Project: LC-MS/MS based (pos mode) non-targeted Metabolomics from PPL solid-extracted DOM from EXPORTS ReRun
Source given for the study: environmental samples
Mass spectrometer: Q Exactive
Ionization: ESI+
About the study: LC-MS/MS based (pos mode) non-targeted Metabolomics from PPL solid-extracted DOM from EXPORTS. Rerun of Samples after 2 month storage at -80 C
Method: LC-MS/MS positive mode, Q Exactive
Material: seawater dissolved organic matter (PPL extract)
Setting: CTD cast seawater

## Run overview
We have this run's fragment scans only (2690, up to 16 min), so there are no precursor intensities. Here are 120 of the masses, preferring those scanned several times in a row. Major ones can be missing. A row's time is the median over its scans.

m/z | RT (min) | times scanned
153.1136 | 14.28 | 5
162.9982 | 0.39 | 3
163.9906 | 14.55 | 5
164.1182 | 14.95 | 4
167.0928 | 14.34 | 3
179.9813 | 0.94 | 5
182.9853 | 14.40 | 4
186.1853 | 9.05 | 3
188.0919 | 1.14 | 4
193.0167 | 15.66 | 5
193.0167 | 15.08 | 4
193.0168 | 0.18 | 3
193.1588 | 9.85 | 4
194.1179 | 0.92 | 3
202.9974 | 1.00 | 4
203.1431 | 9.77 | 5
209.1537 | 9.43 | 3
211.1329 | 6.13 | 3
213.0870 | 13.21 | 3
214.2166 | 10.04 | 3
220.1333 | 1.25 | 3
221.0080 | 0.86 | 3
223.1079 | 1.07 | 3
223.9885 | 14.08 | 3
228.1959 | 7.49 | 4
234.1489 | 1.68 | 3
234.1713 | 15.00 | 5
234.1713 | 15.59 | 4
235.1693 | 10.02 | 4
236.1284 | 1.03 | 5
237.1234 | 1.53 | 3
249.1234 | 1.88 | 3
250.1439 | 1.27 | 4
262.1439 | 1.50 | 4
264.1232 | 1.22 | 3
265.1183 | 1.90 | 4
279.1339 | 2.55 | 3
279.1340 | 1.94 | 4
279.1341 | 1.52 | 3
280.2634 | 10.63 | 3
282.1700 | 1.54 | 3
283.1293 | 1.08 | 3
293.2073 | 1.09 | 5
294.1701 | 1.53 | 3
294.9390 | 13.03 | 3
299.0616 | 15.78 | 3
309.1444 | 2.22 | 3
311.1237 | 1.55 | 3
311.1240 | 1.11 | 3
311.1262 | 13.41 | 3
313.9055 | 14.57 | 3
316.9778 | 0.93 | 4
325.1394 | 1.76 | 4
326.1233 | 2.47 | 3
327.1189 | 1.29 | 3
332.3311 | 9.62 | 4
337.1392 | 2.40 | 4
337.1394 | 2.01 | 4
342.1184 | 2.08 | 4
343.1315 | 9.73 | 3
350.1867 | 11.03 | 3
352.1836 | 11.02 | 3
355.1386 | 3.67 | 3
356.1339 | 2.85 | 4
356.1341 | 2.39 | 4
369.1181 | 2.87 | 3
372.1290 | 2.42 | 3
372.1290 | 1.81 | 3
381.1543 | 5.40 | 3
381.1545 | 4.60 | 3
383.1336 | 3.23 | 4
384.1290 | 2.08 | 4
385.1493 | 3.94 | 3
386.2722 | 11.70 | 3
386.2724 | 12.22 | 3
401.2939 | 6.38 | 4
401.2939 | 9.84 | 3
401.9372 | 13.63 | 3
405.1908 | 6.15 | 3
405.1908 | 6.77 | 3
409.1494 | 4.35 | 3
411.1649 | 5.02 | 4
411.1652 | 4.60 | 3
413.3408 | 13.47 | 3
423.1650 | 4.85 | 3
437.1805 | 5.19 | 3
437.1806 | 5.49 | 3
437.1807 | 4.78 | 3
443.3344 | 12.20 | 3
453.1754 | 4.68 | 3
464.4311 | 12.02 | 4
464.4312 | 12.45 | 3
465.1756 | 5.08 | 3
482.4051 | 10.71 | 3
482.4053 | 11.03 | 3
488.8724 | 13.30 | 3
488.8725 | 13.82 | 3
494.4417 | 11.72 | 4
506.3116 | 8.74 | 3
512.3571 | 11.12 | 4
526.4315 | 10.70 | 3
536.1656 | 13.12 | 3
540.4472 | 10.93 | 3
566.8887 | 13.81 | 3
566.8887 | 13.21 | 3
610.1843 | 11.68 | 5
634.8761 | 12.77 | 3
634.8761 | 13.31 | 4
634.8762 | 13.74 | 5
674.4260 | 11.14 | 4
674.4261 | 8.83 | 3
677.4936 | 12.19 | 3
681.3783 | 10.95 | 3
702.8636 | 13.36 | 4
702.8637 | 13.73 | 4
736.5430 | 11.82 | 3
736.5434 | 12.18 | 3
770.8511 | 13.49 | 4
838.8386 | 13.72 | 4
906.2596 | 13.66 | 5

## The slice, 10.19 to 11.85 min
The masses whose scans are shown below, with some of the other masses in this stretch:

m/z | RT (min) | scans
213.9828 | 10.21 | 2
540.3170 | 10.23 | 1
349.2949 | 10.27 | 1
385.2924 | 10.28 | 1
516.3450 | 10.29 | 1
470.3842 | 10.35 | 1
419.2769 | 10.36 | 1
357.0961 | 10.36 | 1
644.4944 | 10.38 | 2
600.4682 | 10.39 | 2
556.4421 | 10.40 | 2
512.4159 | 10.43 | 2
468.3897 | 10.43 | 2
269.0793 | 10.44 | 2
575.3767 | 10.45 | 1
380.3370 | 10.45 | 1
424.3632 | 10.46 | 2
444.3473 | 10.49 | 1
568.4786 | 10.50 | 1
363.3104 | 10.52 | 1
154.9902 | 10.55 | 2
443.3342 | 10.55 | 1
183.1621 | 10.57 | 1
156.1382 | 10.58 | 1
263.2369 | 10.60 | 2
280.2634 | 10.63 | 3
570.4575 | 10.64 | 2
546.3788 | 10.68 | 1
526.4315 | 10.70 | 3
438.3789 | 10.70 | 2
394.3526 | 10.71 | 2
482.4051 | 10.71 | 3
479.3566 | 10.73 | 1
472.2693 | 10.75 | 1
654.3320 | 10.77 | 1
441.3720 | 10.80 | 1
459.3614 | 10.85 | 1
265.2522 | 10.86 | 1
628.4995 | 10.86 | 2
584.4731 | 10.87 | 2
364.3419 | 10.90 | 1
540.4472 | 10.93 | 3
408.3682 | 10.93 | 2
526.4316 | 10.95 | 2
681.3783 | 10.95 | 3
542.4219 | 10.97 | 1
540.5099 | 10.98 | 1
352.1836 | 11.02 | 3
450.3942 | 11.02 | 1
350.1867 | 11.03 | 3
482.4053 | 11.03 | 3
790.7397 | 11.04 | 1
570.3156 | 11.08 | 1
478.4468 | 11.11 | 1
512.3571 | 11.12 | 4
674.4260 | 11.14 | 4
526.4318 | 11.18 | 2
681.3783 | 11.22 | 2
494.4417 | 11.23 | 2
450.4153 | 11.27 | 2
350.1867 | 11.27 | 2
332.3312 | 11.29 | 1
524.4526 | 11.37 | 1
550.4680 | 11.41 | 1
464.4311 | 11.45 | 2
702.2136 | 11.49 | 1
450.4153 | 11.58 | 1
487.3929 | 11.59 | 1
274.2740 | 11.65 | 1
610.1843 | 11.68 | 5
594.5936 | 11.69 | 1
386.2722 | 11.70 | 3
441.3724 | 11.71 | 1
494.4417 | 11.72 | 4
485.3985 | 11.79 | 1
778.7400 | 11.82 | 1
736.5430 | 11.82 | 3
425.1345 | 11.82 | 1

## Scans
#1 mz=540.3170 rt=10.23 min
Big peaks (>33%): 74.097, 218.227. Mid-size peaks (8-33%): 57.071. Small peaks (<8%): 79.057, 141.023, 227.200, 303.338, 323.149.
Low-mass fragments fit 74.097 C4H12N+, 57.071 C4H9+. No confident formula. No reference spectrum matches.

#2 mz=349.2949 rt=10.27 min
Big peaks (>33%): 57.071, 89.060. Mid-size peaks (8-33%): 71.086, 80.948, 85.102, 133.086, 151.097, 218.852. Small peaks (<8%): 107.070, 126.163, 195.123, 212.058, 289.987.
Likely 2-[2-[2-(2-undecoxyethoxy)ethoxy]ethoxy]ethanol, CCCCCCCCCCCOCCOCCOCCOCCO or a close isomer (C19H40O5, [M+H]+). Estimated probability 0.71. Likely class: Organooxygen compounds.
Peak assignments: m/z 57.071 C4H9+; m/z 71.086 C5H11+; m/z 85.102 C6H13+; m/z 107.070 C4H11O3+; m/z 151.097 C6H15O4+ loss of C13H26O; m/z 195.123 C8H19O5+ loss of C11H22

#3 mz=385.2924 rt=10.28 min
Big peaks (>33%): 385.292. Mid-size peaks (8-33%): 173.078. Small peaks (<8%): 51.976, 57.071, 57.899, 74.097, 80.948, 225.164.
The ion is C20H42NaO5+. Another ion of the same compound would help confirm this.

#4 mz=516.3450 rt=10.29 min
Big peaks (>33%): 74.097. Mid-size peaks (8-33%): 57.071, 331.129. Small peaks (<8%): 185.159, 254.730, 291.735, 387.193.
Low-mass fragments fit 74.097 C4H12N+, 57.071 C4H9+. No confident formula. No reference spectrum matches.

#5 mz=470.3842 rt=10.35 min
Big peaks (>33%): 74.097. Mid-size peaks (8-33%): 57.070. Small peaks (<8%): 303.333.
Ranked ion formulas (unconfirmed): C27H52NO5+, score 0.77. The first would be C27H51NO5 as [M+H]+. Assuming C27H52NO5+: assigned product ions: 74.097 C4H12N+, 57.070 C4H9+. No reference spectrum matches.

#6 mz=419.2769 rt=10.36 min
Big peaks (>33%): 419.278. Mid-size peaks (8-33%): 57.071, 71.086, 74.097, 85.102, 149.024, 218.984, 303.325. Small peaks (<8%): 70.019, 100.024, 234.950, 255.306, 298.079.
Low-mass fragments fit 85.102 C6H13+, 74.097 C4H12N+, 71.086 C5H11+. No confident formula. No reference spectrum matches.

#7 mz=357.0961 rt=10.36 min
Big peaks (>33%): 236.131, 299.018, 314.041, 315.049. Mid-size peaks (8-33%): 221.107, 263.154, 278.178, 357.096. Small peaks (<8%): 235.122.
Tentative composition C19H22BrN2+.

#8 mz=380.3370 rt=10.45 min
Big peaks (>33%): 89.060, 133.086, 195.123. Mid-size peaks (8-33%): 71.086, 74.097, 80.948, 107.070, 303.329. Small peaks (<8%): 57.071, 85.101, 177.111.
Likely 3,6,9,12-Tetraoxatetracosan-1-ol, CCCCCCCCCCCCOCCOCCOCCOCCO or a close isomer (C20H42O5, [M+NH4]+). Estimated probability 0.79.
Peak assignments: m/z 57.071 C4H9+; m/z 71.086 C5H11+; m/z 85.101 C6H13+; m/z 107.070 C4H11O3+; m/z 195.123 C8H19O5+ loss of C12H27N

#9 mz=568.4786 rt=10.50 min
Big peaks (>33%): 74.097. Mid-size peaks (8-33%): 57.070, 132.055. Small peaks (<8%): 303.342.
The ion is C30H66NO8+. Estimated probability 0.94. Likely class: Organooxygen compounds. This scan alone may not settle the call.
Peak assignments: m/z 57.070 C4H9+

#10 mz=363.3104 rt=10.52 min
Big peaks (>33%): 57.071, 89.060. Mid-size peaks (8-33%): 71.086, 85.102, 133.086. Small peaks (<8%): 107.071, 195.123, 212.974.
Appears at about the same time as scan 8, and together they fit one molecule, C20H42O5, as [M+NH4]+ there and [M+H]+ here. Putatively 3,6,9,12-Tetraoxatetracosan-1-ol (C20H42O5, [M+H]+): CCCCCCCCCCCCOCCOCCOCCOCCO Branching and double-bond position are not determined by this spectrum.
Peak assignments: m/z 57.071 C4H9+; m/z 71.086 C5H11+; m/z 85.102 C6H13+; m/z 107.071 C4H11O3+; m/z 195.123 C8H19O5+ loss of C12H24

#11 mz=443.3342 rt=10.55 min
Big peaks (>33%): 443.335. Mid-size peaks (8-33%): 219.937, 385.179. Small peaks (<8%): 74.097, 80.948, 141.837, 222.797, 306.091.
Tentative composition C23H48NaO6+. Another ion of the same compound would help confirm this.

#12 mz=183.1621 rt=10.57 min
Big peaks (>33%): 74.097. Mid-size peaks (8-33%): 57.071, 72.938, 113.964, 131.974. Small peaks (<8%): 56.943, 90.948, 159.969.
Low-mass fragments fit 74.097 C4H12N+. No confident formula. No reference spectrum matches.

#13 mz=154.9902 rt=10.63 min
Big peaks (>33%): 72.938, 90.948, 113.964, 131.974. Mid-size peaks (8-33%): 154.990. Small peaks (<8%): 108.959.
Likely inorganic or metal-containing ion. Estimated probability 0.80.

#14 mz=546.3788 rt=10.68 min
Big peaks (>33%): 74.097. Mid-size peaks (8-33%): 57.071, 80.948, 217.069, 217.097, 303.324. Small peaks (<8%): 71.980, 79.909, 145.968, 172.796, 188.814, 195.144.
Low-mass fragments fit 74.097 C4H12N+, 57.071 C4H9+. No confident formula. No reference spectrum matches.

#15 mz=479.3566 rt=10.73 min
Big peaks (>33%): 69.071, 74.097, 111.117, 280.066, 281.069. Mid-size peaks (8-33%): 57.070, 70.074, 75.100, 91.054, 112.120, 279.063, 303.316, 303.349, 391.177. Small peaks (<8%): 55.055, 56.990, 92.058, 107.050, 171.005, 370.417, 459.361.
Low-mass fragments fit 111.117 C8H15+, 91.054 C7H7+, 74.097 C4H12N+, 57.070 C4H9+. No confident formula. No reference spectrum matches.

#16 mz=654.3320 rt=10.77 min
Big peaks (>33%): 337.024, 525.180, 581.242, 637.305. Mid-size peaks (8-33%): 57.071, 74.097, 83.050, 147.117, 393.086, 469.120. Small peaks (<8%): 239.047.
Tentative composition C33H54NO8P2+.

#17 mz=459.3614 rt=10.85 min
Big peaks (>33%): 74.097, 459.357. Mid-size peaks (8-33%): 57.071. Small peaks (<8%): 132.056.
Low-mass fragments fit 132.056 C7H6N3+, 74.097 C4H12N+. Ranked ion formulas (unconfirmed): C25H51N2O3S+, score 0.13. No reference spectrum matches.

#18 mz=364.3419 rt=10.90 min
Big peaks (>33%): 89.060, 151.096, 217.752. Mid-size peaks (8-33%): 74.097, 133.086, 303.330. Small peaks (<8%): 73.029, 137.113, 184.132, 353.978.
Likely formula C20H42O4 ([M+NH4]+, ion C20H46NO4+). Estimated probability 0.75.
Candidates for C20H42O4 [M+NH4]+, with the chance of each: 2-[2-(2-tetradecoxyethoxy)ethoxy]ethanol, CCCCCCCCCCCCCCOCCOCCOCCO, p=51%; 2-[2-(2-tetradecan-2-yloxyethoxy)ethoxy]ethanol, CCCCCCCCCCCCC(C)OCCOCCOCCO, p=5%; none of these, p=44%
Peak assignments: m/z 73.029 C3H5O2+; m/z 151.096 C6H15O4+

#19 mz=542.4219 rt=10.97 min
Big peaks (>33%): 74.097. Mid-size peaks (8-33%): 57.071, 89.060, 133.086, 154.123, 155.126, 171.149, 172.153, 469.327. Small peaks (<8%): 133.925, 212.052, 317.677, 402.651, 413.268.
Low-mass fragments fit 154.123 C9H16NO+, 89.060 C4H9O2+, 74.097 C4H12N+. Ranked ion formulas (unconfirmed): C34H56NO4+, score 0.10. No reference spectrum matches.

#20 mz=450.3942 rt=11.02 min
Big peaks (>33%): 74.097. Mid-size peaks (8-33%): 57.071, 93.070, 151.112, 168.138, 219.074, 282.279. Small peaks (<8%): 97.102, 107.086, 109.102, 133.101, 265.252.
Tentative composition C28H52NO3+. Estimated probability 0.84.
Peak assignments: m/z 57.071 C4H9+; m/z 74.097 C4H12N+; m/z 93.070 C7H9+; m/z 97.102 C7H13+; m/z 107.086 C8H11+; m/z 109.102 C8H13+; m/z 133.101 C10H13+; m/z 151.112 C10H15O+; m/z 168.138 C10H18NO+; m/z 282.279 C18H36NO+ loss of C10H16O2

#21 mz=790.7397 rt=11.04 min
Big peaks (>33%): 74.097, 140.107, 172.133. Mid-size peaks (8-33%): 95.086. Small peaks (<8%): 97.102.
Low-mass fragments fit 172.133 C9H18NO2+, 140.107 C8H14NO+, 95.086 C7H11+, 74.097 C4H12N+. No confident formula. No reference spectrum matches.

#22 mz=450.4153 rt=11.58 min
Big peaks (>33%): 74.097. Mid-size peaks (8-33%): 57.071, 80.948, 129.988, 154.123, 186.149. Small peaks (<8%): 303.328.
Low-mass fragments fit 154.123 C9H16NO+, 74.097 C4H12N+, 57.071 C4H9+. No confident formula. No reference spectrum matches.

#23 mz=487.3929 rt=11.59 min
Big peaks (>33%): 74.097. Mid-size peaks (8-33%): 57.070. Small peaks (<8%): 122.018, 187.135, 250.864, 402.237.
Low-mass fragments fit 74.097 C4H12N+, 57.070 C4H9+. Ranked ion formulas (unconfirmed): C27H55N2O3S+, score 0.20. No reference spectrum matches.

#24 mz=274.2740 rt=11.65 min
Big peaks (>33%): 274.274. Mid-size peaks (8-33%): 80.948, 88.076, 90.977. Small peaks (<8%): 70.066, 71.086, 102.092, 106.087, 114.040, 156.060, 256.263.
The ion is C16H36NO2+.

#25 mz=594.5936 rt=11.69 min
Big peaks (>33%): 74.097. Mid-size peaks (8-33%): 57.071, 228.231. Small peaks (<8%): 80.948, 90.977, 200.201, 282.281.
Low-mass fragments fit 74.097 C4H12N+. Ranked ion formulas (unconfirmed): C37H76N3O2+, score 0.31. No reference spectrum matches.

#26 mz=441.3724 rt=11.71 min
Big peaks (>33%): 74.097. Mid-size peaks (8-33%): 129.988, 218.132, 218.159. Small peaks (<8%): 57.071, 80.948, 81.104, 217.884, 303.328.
Low-mass fragments fit 74.097 C4H12N+, 57.071 C4H9+. No confident formula. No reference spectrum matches.

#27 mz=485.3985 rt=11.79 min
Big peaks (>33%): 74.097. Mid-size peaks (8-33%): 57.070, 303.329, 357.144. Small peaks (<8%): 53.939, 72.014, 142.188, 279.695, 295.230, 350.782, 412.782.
Low-mass fragments fit 74.097 C4H12N+, 57.070 C4H9+. No confident formula. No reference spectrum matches.

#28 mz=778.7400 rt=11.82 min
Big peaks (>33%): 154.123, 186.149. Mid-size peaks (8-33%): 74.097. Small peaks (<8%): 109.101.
Low-mass fragments fit 154.123 C9H16NO+, 109.101 C8H13+. No confident formula. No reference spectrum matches.

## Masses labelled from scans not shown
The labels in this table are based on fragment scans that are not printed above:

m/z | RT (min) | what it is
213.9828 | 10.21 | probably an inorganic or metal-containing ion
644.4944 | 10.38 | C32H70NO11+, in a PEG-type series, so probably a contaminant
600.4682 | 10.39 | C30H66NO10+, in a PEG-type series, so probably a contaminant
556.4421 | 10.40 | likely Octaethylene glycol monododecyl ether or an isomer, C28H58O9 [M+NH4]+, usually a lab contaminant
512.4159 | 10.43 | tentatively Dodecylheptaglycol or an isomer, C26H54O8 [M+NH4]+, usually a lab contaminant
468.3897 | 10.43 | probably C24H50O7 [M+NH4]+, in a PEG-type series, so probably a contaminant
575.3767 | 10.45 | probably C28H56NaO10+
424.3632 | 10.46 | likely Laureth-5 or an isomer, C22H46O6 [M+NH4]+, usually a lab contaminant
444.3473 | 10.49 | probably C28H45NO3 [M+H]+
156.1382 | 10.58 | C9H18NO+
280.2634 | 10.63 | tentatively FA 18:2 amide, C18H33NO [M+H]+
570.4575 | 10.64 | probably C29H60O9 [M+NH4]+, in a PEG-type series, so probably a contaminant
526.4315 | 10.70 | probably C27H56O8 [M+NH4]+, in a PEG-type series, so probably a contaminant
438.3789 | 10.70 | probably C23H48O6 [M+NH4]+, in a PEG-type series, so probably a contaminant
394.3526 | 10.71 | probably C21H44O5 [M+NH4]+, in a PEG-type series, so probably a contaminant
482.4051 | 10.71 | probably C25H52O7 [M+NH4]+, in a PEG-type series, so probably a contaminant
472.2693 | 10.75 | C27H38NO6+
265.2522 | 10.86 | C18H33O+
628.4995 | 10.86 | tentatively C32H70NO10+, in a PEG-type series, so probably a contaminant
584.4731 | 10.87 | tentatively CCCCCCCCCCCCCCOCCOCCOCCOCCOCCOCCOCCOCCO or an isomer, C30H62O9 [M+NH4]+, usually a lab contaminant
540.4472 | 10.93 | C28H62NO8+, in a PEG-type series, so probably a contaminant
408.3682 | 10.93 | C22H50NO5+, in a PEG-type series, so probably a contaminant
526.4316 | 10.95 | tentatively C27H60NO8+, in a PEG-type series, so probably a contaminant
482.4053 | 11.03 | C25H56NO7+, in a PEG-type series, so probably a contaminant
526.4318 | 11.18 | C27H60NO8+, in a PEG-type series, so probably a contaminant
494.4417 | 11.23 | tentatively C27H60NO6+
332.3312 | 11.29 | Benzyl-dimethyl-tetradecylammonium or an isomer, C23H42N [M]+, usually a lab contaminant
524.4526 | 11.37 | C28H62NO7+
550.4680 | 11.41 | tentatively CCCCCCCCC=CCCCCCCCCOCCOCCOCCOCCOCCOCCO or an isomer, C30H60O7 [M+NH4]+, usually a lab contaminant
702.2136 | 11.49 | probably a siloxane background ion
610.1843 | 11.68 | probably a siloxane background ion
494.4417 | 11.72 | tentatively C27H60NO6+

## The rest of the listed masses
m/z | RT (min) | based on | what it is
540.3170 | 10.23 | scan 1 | no label
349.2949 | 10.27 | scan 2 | likely 2-[2-[2-(2-undecoxyethoxy)ethoxy]ethoxy]ethanol or an isomer, C19H40O5 [M+H]+, usually a lab contaminant
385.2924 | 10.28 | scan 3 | probably C20H42NaO5+
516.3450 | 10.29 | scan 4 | no label
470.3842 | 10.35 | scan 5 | no label
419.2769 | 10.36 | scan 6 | no label
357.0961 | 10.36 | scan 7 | tentatively C19H22BrN2+
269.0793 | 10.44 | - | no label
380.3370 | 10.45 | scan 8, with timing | probably [M+NH4]+ of the molecule that gives 363.3104 (putatively 3,6,9,12-Tetraoxatetracosan-1-ol or an isomer), usually a lab contaminant
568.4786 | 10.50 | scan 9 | probably C30H66NO8+
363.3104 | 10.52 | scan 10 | putatively 3,6,9,12-Tetraoxatetracosan-1-ol or an isomer, C20H42O5 [M+H]+, usually a lab contaminant
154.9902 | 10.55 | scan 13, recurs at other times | probably an inorganic or metal-containing ion (perhaps background, or a peak's tail)
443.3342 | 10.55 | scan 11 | tentatively C23H48NaO6+
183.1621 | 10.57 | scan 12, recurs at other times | no label (perhaps background, or a peak's tail)
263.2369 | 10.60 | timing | probably [M+H-NH3]+ of the molecule that gives 280.2634 (tentatively FA 18:2 amide)
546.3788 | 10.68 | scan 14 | no label
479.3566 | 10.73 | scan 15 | no label
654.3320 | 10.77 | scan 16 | tentatively C33H54NO8P2+
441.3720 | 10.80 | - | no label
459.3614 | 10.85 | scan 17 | no label
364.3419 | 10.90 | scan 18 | probably C20H42O4 [M+NH4]+, in a PEG-type series, so probably a contaminant
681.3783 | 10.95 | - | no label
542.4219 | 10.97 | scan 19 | no label
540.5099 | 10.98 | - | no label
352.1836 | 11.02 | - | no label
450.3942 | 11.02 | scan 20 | tentatively C28H52NO3+
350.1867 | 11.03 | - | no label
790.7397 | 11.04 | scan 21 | no label
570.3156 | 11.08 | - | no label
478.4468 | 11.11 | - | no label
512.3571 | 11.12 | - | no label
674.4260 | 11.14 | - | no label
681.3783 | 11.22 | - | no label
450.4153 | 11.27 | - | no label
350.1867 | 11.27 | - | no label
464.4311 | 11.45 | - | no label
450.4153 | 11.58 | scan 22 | no label
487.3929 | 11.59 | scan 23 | no label
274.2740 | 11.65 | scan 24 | probably C16H36NO2+
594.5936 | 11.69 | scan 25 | no label
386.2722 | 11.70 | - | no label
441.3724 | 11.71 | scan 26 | no label
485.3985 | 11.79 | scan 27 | no label
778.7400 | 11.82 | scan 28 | no label
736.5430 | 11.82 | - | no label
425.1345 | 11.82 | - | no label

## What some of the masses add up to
- At 10.52 min, 2 masses probably come from one molecule, putatively 3,6,9,12-Tetraoxatetracosan-1-ol or an isomer (C20H42O5), usually a lab contaminant: 363.3104 [M+H]+ and 380.3370 [M+NH4]+.
- At 10.63 min, 2 masses probably come from one molecule, tentatively FA 18:2 amide (C18H33NO): 280.2634 [M+H]+ and 263.2369 [M+H-NH3]+.